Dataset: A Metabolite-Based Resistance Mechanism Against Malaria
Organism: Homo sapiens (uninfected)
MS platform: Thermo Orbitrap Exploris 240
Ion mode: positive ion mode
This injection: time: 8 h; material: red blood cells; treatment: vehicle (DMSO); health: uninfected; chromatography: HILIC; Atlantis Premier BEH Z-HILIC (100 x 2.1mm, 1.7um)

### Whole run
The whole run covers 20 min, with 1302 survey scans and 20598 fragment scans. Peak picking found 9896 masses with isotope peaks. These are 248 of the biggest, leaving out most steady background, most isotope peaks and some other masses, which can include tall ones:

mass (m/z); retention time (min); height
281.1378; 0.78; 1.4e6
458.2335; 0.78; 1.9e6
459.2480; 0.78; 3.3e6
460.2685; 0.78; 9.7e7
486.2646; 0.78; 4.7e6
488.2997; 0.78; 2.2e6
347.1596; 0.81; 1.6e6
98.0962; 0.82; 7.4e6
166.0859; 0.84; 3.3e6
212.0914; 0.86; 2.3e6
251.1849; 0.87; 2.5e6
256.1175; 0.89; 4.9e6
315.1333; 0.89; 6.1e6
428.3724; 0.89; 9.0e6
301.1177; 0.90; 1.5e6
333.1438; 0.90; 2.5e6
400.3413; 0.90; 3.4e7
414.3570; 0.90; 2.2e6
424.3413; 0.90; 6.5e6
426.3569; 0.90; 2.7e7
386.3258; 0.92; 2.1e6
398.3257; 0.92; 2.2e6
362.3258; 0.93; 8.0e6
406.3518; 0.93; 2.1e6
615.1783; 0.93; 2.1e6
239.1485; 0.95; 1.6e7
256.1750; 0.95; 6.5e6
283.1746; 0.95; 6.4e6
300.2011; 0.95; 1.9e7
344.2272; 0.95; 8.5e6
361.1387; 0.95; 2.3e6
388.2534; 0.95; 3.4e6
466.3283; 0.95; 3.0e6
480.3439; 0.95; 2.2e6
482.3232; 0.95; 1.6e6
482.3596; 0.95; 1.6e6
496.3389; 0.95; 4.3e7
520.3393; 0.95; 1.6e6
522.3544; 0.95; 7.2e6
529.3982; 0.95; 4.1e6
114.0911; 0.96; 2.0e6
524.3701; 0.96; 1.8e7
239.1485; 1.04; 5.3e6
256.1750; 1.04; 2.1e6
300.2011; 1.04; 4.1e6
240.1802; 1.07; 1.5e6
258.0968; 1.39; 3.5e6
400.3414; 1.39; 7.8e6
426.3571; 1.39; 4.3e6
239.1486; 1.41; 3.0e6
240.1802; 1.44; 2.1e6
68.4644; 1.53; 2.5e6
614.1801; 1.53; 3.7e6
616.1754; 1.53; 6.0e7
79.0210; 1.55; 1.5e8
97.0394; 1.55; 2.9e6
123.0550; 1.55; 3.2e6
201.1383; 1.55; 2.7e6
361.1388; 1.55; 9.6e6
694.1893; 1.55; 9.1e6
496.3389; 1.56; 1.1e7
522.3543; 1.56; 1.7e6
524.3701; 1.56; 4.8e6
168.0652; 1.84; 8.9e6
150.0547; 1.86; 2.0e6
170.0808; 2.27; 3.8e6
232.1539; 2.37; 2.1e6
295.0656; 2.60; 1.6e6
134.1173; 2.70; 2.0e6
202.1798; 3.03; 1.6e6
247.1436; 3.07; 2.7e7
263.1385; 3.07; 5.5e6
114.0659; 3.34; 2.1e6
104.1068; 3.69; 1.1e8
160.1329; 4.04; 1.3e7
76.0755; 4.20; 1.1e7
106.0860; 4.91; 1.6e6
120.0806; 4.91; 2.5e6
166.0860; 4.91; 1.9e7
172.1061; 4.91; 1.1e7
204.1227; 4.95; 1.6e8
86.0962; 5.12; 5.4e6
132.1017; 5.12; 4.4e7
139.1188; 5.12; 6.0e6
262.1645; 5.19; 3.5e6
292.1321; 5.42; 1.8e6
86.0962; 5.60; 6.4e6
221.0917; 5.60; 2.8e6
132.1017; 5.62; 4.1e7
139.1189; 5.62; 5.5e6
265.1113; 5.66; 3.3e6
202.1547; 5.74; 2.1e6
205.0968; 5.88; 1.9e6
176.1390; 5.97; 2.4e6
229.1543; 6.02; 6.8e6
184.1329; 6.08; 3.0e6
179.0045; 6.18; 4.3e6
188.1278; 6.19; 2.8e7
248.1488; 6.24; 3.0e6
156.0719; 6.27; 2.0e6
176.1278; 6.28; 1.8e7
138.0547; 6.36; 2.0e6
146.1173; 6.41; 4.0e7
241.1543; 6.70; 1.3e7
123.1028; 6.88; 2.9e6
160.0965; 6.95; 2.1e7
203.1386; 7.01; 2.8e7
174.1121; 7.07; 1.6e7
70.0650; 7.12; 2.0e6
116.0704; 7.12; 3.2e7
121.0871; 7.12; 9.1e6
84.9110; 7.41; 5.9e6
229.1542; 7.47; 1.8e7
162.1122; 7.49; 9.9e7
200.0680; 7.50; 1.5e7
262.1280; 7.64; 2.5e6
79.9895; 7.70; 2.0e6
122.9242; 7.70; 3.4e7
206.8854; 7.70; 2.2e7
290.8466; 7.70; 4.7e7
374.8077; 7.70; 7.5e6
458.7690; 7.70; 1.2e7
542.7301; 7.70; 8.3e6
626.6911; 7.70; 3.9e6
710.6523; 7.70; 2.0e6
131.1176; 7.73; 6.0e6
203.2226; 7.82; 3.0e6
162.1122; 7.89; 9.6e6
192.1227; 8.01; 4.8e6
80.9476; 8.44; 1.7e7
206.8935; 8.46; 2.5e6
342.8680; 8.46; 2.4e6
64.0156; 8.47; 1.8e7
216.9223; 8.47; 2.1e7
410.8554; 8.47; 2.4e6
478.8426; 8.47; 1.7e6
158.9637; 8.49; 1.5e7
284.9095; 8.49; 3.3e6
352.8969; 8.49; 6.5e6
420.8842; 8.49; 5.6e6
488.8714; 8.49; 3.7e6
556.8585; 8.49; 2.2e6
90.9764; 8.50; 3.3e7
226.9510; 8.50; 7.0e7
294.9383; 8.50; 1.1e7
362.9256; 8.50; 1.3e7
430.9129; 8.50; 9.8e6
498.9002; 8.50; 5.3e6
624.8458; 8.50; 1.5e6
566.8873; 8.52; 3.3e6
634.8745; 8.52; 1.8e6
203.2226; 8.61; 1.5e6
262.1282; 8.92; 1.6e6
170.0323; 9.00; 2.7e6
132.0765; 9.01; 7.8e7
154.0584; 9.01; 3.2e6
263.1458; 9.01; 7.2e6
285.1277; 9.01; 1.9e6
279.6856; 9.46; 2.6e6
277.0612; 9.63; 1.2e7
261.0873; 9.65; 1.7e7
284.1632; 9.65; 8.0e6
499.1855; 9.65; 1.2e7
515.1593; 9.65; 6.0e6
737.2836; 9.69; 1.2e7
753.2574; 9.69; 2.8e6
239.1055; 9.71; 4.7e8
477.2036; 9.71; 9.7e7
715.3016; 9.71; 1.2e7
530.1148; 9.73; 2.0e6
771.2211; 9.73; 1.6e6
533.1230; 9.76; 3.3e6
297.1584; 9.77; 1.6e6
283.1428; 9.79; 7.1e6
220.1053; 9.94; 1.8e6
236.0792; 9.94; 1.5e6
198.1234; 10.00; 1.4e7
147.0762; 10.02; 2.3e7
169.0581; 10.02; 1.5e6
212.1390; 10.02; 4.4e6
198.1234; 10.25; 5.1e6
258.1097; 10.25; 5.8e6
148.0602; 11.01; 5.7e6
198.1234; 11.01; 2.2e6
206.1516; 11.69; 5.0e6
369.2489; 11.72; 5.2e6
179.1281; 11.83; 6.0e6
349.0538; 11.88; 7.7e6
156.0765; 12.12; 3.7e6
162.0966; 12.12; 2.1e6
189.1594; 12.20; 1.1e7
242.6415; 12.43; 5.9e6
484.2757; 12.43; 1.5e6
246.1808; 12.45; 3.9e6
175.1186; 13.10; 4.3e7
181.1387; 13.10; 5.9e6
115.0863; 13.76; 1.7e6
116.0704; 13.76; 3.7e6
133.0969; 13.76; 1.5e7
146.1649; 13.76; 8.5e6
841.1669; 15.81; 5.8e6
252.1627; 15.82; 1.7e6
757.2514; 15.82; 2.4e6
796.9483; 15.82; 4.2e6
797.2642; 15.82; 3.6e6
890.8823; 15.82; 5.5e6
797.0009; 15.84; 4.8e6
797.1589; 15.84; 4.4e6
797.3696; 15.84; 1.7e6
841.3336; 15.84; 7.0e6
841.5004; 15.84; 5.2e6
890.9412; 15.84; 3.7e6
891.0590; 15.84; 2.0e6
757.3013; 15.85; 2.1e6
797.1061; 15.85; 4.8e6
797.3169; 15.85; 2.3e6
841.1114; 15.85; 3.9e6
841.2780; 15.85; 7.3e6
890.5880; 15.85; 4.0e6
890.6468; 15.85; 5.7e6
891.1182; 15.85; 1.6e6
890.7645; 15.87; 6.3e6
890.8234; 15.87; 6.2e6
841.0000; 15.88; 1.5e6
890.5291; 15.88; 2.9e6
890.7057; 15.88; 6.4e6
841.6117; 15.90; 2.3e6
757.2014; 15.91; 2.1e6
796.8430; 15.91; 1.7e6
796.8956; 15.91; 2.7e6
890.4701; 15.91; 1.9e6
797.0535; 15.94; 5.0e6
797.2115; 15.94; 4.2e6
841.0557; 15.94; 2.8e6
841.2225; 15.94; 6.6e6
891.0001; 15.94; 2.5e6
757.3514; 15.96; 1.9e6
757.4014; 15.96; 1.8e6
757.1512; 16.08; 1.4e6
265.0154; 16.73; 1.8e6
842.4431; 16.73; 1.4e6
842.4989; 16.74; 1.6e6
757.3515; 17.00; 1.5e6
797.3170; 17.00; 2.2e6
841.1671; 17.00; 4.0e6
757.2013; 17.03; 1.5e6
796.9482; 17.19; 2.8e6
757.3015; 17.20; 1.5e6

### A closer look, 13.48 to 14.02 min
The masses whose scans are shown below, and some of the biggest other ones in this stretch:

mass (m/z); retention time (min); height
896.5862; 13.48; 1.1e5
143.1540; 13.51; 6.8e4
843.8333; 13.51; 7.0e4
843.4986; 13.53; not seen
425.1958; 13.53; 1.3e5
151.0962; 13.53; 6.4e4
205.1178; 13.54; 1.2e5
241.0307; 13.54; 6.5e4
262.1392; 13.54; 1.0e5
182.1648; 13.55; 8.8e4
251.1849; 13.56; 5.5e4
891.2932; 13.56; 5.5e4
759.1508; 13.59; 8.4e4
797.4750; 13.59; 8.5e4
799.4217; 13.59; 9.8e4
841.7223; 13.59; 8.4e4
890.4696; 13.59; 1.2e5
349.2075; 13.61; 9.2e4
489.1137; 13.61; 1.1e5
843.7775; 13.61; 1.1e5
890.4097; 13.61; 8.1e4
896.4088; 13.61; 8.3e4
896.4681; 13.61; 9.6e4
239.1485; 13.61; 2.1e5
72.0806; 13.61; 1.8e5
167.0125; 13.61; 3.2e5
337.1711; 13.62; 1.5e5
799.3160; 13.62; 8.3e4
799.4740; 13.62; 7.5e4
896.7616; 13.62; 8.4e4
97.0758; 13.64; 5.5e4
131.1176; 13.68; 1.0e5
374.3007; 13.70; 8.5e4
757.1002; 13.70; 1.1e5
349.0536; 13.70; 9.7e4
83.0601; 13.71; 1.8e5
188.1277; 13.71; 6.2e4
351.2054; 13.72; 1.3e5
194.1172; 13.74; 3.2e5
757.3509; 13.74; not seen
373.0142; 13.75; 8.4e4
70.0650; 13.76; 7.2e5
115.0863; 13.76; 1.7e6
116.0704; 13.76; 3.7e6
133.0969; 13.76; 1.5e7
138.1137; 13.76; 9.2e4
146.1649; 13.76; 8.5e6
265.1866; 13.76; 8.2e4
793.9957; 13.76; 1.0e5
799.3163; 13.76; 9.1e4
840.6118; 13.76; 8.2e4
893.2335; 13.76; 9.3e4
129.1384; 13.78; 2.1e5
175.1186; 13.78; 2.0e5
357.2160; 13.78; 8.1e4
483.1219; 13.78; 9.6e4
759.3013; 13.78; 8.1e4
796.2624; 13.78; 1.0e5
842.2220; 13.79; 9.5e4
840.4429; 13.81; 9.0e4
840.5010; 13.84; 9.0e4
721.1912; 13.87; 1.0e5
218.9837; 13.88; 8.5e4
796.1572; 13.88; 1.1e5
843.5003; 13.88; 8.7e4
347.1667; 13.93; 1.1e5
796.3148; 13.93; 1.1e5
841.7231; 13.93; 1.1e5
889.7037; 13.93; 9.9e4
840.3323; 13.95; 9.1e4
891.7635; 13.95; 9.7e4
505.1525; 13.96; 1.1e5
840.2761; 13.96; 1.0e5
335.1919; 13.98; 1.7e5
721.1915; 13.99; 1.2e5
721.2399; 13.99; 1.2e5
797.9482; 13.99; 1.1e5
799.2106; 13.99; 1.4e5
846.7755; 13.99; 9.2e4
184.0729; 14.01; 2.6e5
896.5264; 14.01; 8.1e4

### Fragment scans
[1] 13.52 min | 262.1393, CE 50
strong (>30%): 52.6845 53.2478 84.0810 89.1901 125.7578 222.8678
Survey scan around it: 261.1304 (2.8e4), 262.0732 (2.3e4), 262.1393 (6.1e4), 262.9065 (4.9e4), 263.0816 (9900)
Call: The ion is C10H20N3O5+. A better scan would help confirm this. Much of the strong signal is not assigned to this ion.

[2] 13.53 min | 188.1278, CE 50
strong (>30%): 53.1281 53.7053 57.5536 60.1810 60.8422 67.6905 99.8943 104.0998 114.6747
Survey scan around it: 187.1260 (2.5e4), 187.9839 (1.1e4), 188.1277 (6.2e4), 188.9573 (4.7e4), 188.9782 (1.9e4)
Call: The ion is C9H18NO3+. A better scan would help confirm this. Much of the strong signal is not assigned to this ion.

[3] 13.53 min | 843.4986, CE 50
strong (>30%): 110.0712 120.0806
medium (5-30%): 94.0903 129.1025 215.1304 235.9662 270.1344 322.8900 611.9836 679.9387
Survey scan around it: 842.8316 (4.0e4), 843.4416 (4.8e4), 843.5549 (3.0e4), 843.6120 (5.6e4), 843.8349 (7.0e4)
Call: Low-mass fragments fit 129.1025 C6H13N2O+, 120.0806 C8H10N+, 110.0712 C5H8N3+. Often a marker: 120.0806 (phenylalanine immonium), 110.0712 (histidine immonium); isomers are possible. No formula scored well. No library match.

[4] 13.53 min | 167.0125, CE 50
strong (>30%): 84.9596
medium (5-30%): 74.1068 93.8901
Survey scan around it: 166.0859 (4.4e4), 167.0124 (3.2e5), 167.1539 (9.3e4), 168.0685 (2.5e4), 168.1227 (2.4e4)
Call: Likely inorganic or metal-containing ion. A better scan would help confirm this. Confidence 0.78.

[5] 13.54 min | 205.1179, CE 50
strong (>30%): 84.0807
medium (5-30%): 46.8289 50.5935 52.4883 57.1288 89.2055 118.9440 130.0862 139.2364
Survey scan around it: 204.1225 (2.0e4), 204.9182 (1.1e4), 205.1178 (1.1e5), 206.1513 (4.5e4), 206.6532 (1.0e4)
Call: The ion is C8H17N2O4+. Confidence 1.00. Likely class: Carboxylic acids and derivatives.
Candidates for C8H16N2O4 [M+H]+, with the chance of each:
CML - carboxymethyl lysine, NC(CCCCNCC(=O)O)C(=O)O (0.43)
something else (0.57)
Annotated peaks:
84.0807 C5H10N+
130.0862 C6H12NO2+ (C2H5NO2 lost)

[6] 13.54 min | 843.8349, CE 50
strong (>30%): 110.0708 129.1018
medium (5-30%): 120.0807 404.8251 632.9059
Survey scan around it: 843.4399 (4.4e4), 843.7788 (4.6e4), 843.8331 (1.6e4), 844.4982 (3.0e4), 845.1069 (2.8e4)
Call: Low-mass fragments fit 129.1018 C6H13N2O+, 120.0807 C8H10N+, 110.0708 C5H8N3+. Often a marker: 120.0807 (phenylalanine immonium), 110.0708 (histidine immonium); isomers are possible. No formula scored well. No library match. The spectrum may be mixed.

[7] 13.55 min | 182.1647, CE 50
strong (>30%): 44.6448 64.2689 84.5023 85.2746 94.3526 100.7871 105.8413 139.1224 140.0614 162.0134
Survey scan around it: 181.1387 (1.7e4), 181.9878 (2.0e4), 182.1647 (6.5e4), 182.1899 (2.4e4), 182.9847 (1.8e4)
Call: Tentative composition C10H20N3+. Much of the strong signal is not assigned to this ion.

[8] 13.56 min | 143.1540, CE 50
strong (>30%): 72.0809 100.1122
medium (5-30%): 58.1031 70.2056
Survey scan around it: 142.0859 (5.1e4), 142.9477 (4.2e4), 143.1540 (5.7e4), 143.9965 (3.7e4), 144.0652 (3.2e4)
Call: The ion is C8H19N2+. Confidence 1.00. The spectrum may be mixed.
Annotated peaks:
72.0809 C4H10N+ (C4H9N lost)
100.1122 C6H14N+ (C2H5N lost)

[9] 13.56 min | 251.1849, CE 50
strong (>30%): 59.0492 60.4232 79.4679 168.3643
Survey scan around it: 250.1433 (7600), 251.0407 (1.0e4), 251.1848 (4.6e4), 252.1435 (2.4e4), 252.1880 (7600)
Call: The ion is C12H27O5+. A better scan would help confirm this. Much of the strong signal is not assigned to this ion.

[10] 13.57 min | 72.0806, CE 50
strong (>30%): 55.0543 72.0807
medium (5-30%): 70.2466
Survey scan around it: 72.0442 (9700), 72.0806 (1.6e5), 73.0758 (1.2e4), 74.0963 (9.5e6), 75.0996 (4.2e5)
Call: The ion is C4H10N+. A better scan would help confirm this. Confidence 0.98.
Annotated peaks:
55.0543 C4H7+ (NH3 lost)
72.0807 C4H10N+ precursor

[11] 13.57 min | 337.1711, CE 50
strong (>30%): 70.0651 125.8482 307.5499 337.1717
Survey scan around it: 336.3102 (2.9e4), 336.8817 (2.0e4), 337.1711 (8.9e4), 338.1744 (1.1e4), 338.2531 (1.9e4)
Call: C12H25N4O7+; most likely C12H24N4O7 as [M+H]+. No structure assigned. A better scan would help confirm this. Confidence 0.87.
Annotated peaks:
70.0651 C4H8N+
337.1717 C12H25N4O7+ precursor

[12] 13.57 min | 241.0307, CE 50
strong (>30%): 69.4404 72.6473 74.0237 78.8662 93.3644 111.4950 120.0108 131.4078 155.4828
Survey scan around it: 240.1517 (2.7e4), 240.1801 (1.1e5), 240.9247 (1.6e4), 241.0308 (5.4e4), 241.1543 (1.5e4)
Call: Likely Cystine, NC(CSSCC(N)C(=O)O)C(=O)O (C6H12N2O4S2, [M+H]+). Much of the strong signal is not assigned to this ion.

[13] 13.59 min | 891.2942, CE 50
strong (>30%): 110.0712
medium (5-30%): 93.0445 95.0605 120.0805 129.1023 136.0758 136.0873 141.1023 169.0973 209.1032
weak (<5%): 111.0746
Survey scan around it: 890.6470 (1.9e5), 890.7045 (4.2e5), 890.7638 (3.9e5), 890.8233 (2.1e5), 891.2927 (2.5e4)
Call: Low-mass fragments fit 169.0973 C8H13N2O2+, 141.1023 C7H13N2O+, 136.0758 C8H10NO+, 129.1023 C6H13N2O+, 120.0805 C8H10N+, 110.0712 C5H8N3+, 95.0605 C5H7N2+, 93.0445 C5H5N2+. Often a marker: 120.0805 (phenylalanine immonium), 110.0712 (histidine immonium); isomers are possible. No formula scored well. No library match. The spectrum may be mixed.

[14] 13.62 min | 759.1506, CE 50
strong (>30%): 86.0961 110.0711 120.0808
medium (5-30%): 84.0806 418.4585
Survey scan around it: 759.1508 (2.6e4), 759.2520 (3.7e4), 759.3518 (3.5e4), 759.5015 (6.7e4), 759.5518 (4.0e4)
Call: Low-mass fragments fit 120.0808 C8H10N+, 110.0711 C5H8N3+, 86.0961 C5H12N+, 84.0806 C5H10N+. Often a marker: 120.0808 (phenylalanine immonium), 110.0711 (histidine immonium), 86.0961 (leucine or isoleucine immonium); isomers are possible. No formula scored well. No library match. The spectrum may be mixed.

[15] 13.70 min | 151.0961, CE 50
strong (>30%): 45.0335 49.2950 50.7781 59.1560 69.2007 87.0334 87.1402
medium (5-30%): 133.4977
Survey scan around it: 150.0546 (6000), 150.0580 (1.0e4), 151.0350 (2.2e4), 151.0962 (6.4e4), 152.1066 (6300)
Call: The ion is C6H15O4+. A better scan would help confirm this. Much of the strong signal is not assigned to this ion.

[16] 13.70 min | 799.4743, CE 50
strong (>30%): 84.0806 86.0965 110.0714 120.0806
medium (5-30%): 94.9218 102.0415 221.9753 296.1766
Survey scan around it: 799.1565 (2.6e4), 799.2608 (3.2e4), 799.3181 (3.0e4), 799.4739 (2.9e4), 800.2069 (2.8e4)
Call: Low-mass fragments fit 120.0806 C8H10N+, 110.0714 C5H8N3+, 86.0965 C5H12N+, 84.0806 C5H10N+. Often a marker: 120.0806 (phenylalanine immonium), 110.0714 (histidine immonium), 86.0965 (leucine or isoleucine immonium); isomers are possible. No formula scored well. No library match. The spectrum may be mixed.

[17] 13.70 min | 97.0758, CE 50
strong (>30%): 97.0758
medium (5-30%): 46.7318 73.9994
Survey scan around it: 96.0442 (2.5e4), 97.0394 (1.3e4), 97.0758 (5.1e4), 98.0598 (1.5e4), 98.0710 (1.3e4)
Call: The ion is C5H9N2+. A better scan would help confirm this.

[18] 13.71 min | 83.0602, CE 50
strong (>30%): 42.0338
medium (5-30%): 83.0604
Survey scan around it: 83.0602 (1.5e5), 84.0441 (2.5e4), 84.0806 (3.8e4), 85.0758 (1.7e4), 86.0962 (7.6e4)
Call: The ion is C4H7N2+. A better scan would help confirm this. Confidence 0.98.
Annotated peaks:
42.0338 C2H4N+ (C2H3N lost)
83.0604 C4H7N2+ precursor

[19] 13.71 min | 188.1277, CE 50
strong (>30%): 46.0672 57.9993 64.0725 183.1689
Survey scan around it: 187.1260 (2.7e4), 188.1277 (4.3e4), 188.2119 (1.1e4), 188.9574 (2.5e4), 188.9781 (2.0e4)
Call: Tentative composition C9H18NO3+. Much of the strong signal is not assigned to this ion.

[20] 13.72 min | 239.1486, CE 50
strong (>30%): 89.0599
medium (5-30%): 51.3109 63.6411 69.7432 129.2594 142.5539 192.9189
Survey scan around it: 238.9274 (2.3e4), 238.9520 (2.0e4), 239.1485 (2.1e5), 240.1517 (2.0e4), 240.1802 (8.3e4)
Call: The ion is C10H23O6+. A better scan would help confirm this. Much of the strong signal is not assigned to this ion.

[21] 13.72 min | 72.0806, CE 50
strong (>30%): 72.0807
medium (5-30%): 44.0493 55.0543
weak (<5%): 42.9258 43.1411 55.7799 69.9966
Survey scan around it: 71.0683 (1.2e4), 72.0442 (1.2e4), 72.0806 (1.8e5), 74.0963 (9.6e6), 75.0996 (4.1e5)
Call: C4H10N+; most likely C4H9N as [M+H]+. No structure assigned. Confidence 0.84.
Candidates for C4H9N [M+H]+, with the chance of each:
Pyrrolidine, C1CCNC1 (0.18)
something else (0.82)
Annotated peaks:
44.0493 C2H6N+ (C2H4 lost)
55.0543 C4H7+ (NH3 lost)
72.0807 C4H10N+ precursor

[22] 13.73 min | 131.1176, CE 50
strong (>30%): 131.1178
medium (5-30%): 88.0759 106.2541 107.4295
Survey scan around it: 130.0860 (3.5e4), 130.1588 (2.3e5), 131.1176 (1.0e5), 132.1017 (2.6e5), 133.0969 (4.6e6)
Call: [M+H]+ of C6H14N2O; a weak lead is 1-Piperazineethanol, OCCN1CCNCC1 or something close to it. A better scan would help confirm this. Confidence 0.60.
Candidates for C6H14N2O [M+H]+, with the chance of each:
1-Piperazineethanol, OCCN1CCNCC1 (0.42)
2-[2-(ethylideneamino)ethylamino]ethanol, CC=NCCNCCO (0.03)
something else (0.55)
Annotated peaks:
88.0759 C4H10NO+ (C2H5N lost)
131.1178 C6H15N2O+ precursor

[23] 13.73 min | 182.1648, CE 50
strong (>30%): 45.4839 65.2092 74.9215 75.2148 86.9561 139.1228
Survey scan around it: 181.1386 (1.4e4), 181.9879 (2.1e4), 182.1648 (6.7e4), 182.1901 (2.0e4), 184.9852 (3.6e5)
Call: Tentative composition C10H20N3+. Much of the strong signal is not assigned to this ion.

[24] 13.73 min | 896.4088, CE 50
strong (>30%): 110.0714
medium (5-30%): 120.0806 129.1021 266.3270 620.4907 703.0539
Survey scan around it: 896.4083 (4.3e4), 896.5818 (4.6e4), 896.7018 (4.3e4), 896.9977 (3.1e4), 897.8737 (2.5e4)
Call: Low-mass fragments fit 129.1021 C6H13N2O+, 120.0806 C8H10N+, 110.0714 C5H8N3+. Often a marker: 120.0806 (phenylalanine immonium), 110.0714 (histidine immonium); isomers are possible. No formula scored well. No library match. The spectrum may be mixed.

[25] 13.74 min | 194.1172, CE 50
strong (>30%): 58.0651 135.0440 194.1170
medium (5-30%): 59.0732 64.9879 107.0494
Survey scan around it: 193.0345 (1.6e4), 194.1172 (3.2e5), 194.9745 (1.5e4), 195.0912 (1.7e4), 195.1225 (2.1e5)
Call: Losses from the precursor: C3H9N to 135.0440. Low-mass fragments fit 107.0494 C7H7O+, 58.0651 C3H8N+. No formula scored well. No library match.

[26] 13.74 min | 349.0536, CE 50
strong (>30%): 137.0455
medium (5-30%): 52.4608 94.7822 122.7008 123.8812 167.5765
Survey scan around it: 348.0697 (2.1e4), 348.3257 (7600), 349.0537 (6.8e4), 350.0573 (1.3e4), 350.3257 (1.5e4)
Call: Likely Inosine-5'-monophosphate, O=c1nc[nH]c2c1ncn2C1OC(COP(=O)(O)O)C(O)C1O (C10H13N4O8P, [M+H]+). Confidence 0.82. Likely class: Purine nucleotides. A better scan would help confirm this.
Candidates for C10H13N4O8P [M+H]+, with the chance of each:
Inosine-5'-monophosphate, O=c1nc[nH]c2c1ncn2C1OC(COP(=O)(O)O)C(O)C1O (0.82)
something else (0.18)
Annotated peaks:
137.0455 C5H5N4O+ (piece *n1cnc2c(=O)nc[nH]c21)

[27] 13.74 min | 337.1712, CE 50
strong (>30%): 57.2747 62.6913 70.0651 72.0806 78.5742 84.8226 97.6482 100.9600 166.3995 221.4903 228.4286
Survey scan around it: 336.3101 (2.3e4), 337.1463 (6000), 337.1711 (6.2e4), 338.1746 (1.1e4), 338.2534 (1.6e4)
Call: The ion is C12H25N4O7+. A better scan would help confirm this. Much of the strong signal is not assigned to this ion.

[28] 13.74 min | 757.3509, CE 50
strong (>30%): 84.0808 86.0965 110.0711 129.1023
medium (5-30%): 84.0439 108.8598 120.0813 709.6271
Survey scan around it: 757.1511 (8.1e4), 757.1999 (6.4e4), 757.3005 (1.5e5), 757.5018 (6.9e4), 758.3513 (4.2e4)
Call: Low-mass fragments fit 129.1023 C6H13N2O+, 110.0711 C5H8N3+, 86.0965 C5H12N+, 84.0808 C5H10N+, 84.0439 C4H6NO+. Often a marker: 110.0711 (histidine immonium), 86.0965 (leucine or isoleucine immonium), 84.0808 (lysine or pipecolate immonium); isomers are possible. No formula scored well. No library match.

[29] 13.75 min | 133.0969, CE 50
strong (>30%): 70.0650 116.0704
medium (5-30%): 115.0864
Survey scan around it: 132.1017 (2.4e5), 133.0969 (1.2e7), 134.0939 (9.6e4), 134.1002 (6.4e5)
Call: Likely Ornithine, NCCCC(N)C(=O)O (C5H12N2O2, [M+H]+). Confidence 0.83. Likely class: Carboxylic acids and derivatives.
Candidates for C5H12N2O2 [M+H]+, with the chance of each:
Ornithine, NCCCC(N)C(=O)O (0.83)
something else (0.17)
Annotated peaks:
70.0650 C4H8N+ (CH5NO2 lost)
115.0864 C5H11N2O+ (H2O lost)
116.0704 C5H10NO2+ (NH3 lost)

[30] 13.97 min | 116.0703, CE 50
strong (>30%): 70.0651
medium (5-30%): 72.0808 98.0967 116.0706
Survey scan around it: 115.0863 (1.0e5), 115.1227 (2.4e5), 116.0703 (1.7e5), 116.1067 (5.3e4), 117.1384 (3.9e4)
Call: This mass peaks at the same time as that of scan 29, and the two masses fit one molecule, C5H12N2O2, as [M+H]+ there and [M+H-NH3]+ here. That would make the ion C5H10NO2+.
Candidates for C5H9NO2 [M+H]+, with the chance of each:
Proline, O=C(O)C1CCCN1 (0.37)
Allylglycine, C=CCC(N)C(=O)O (0.03)
something else (0.60)
Annotated peaks:
70.0651 C4H8N+ (CH2O2 lost)
72.0808 C4H10N+ (CO2 lost)
116.0706 C5H10NO2+ precursor

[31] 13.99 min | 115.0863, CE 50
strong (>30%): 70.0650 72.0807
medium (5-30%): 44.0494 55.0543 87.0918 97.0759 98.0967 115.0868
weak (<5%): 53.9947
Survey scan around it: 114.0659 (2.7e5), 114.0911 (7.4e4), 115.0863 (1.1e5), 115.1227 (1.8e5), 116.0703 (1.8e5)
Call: C5H11N2O+; most likely C5H10N2O as [M+H]+. No structure assigned. Confidence 0.90. The spectrum may be mixed.
Annotated peaks:
44.0494 C2H6N+ (C3H5NO lost)
55.0543 C4H7+ (CH4N2O lost)
70.0650 C4H8N+ (CH3NO lost)
72.0807 C4H10N+ (HNCO lost)
87.0918 C4H11N2+ (CO lost)
97.0759 C5H9N2+ (H2O lost)
115.0868 C5H11N2O+ precursor

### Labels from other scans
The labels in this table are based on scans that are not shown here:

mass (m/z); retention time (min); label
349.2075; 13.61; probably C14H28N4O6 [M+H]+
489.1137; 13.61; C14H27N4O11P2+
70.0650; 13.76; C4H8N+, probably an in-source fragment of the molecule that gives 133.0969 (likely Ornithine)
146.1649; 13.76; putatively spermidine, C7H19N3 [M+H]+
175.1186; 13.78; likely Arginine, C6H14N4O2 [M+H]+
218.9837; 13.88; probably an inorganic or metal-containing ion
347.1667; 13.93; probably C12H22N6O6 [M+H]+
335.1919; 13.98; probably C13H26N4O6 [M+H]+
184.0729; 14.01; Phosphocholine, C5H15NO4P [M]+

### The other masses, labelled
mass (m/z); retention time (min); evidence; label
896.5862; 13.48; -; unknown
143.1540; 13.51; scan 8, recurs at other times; C8H19N2+ (the spectrum may be mixed) (perhaps background, or a peak's tail)
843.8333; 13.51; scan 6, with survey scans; probably an isotope peak of 843.4990
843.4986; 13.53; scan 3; unknown
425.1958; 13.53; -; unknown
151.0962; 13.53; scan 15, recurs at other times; probably C6H15O4+ (the spectrum may be mixed) (perhaps background, or a peak's tail)
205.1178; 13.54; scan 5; C8H17N2O4+
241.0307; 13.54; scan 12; likely Cystine, C6H12N2O4S2 [M+H]+ (the spectrum may be mixed)
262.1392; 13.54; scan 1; probably C10H20N3O5+ (the spectrum may be mixed)
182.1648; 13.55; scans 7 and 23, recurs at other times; tentatively C10H20N3+ (the spectrum may be mixed) (perhaps background, or a peak's tail)
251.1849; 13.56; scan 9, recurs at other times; probably C12H27O5+ (the spectrum may be mixed) (perhaps background, or a peak's tail)
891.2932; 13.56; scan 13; unknown
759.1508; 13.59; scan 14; unknown
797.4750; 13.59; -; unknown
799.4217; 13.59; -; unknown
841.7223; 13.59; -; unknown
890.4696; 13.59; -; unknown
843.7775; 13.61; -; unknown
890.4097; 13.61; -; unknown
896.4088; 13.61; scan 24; unknown
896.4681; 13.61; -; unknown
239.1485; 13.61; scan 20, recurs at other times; probably C10H23O6+ (the spectrum may be mixed) (perhaps background, or a peak's tail)
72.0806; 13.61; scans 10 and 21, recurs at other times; probably C4H9N [M+H]+ (perhaps background, or a peak's tail)
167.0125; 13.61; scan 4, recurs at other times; probably an inorganic or metal-containing ion (perhaps background, or a peak's tail)
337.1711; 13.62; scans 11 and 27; probably C12H24N4O7 [M+H]+
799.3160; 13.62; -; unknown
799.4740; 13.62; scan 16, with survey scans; probably an isotope peak of 797.4750
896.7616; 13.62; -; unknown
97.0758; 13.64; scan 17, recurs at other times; probably C5H9N2+ (perhaps background, or a peak's tail)
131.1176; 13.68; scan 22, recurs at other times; tentatively 1-Piperazineethanol or an isomer, C6H14N2O [M+H]+, usually a lab contaminant (perhaps background, or a peak's tail)
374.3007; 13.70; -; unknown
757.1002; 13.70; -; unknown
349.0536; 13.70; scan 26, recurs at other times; likely Inosine-5'-monophosphate, C10H13N4O8P [M+H]+ (perhaps background, or a peak's tail)
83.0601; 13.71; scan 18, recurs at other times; probably C4H7N2+ (perhaps background, or a peak's tail)
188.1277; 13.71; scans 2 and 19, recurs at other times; probably C9H18NO3+ (the spectrum may be mixed) (perhaps background, or a peak's tail)
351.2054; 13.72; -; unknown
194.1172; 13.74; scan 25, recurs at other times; unknown (perhaps background, or a peak's tail)
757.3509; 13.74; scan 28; unknown
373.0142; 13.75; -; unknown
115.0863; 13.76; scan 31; probably C5H10N2O [M+H]+ (the spectrum may be mixed)
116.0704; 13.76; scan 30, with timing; probably [M+H-NH3]+ of the molecule that gives 133.0969 (likely Ornithine)
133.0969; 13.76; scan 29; likely Ornithine, C5H12N2O2 [M+H]+
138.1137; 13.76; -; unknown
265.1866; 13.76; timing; probably [2M+H]+ of the molecule that gives 133.0969 (likely Ornithine)
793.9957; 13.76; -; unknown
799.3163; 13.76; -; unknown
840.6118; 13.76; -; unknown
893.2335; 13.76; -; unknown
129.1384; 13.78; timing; probably [M+H-NH3]+ of the molecule that gives 146.1649 (putatively spermidine)
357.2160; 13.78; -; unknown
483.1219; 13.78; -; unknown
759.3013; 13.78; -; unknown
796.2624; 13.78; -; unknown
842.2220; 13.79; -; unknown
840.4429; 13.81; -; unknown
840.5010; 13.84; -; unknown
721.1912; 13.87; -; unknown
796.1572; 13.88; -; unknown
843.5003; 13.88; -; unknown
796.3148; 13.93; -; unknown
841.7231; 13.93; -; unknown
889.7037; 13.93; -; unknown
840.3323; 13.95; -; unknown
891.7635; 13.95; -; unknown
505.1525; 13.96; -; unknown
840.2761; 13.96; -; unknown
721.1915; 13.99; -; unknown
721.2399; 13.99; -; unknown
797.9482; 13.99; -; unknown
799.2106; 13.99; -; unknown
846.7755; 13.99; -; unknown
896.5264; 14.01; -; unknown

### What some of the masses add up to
- At 13.76 min, 4 masses probably come from one molecule, likely Ornithine (C5H12N2O2): 133.0969 [M+H]+, 265.1866 [2M+H]+, 116.0704 [M+H-NH3]+ and 70.0650 fragment.
- At 13.76 min, 2 masses probably come from one molecule, putatively spermidine (C7H19N3): 146.1649 [M+H]+ and 129.1384 [M+H-NH3]+.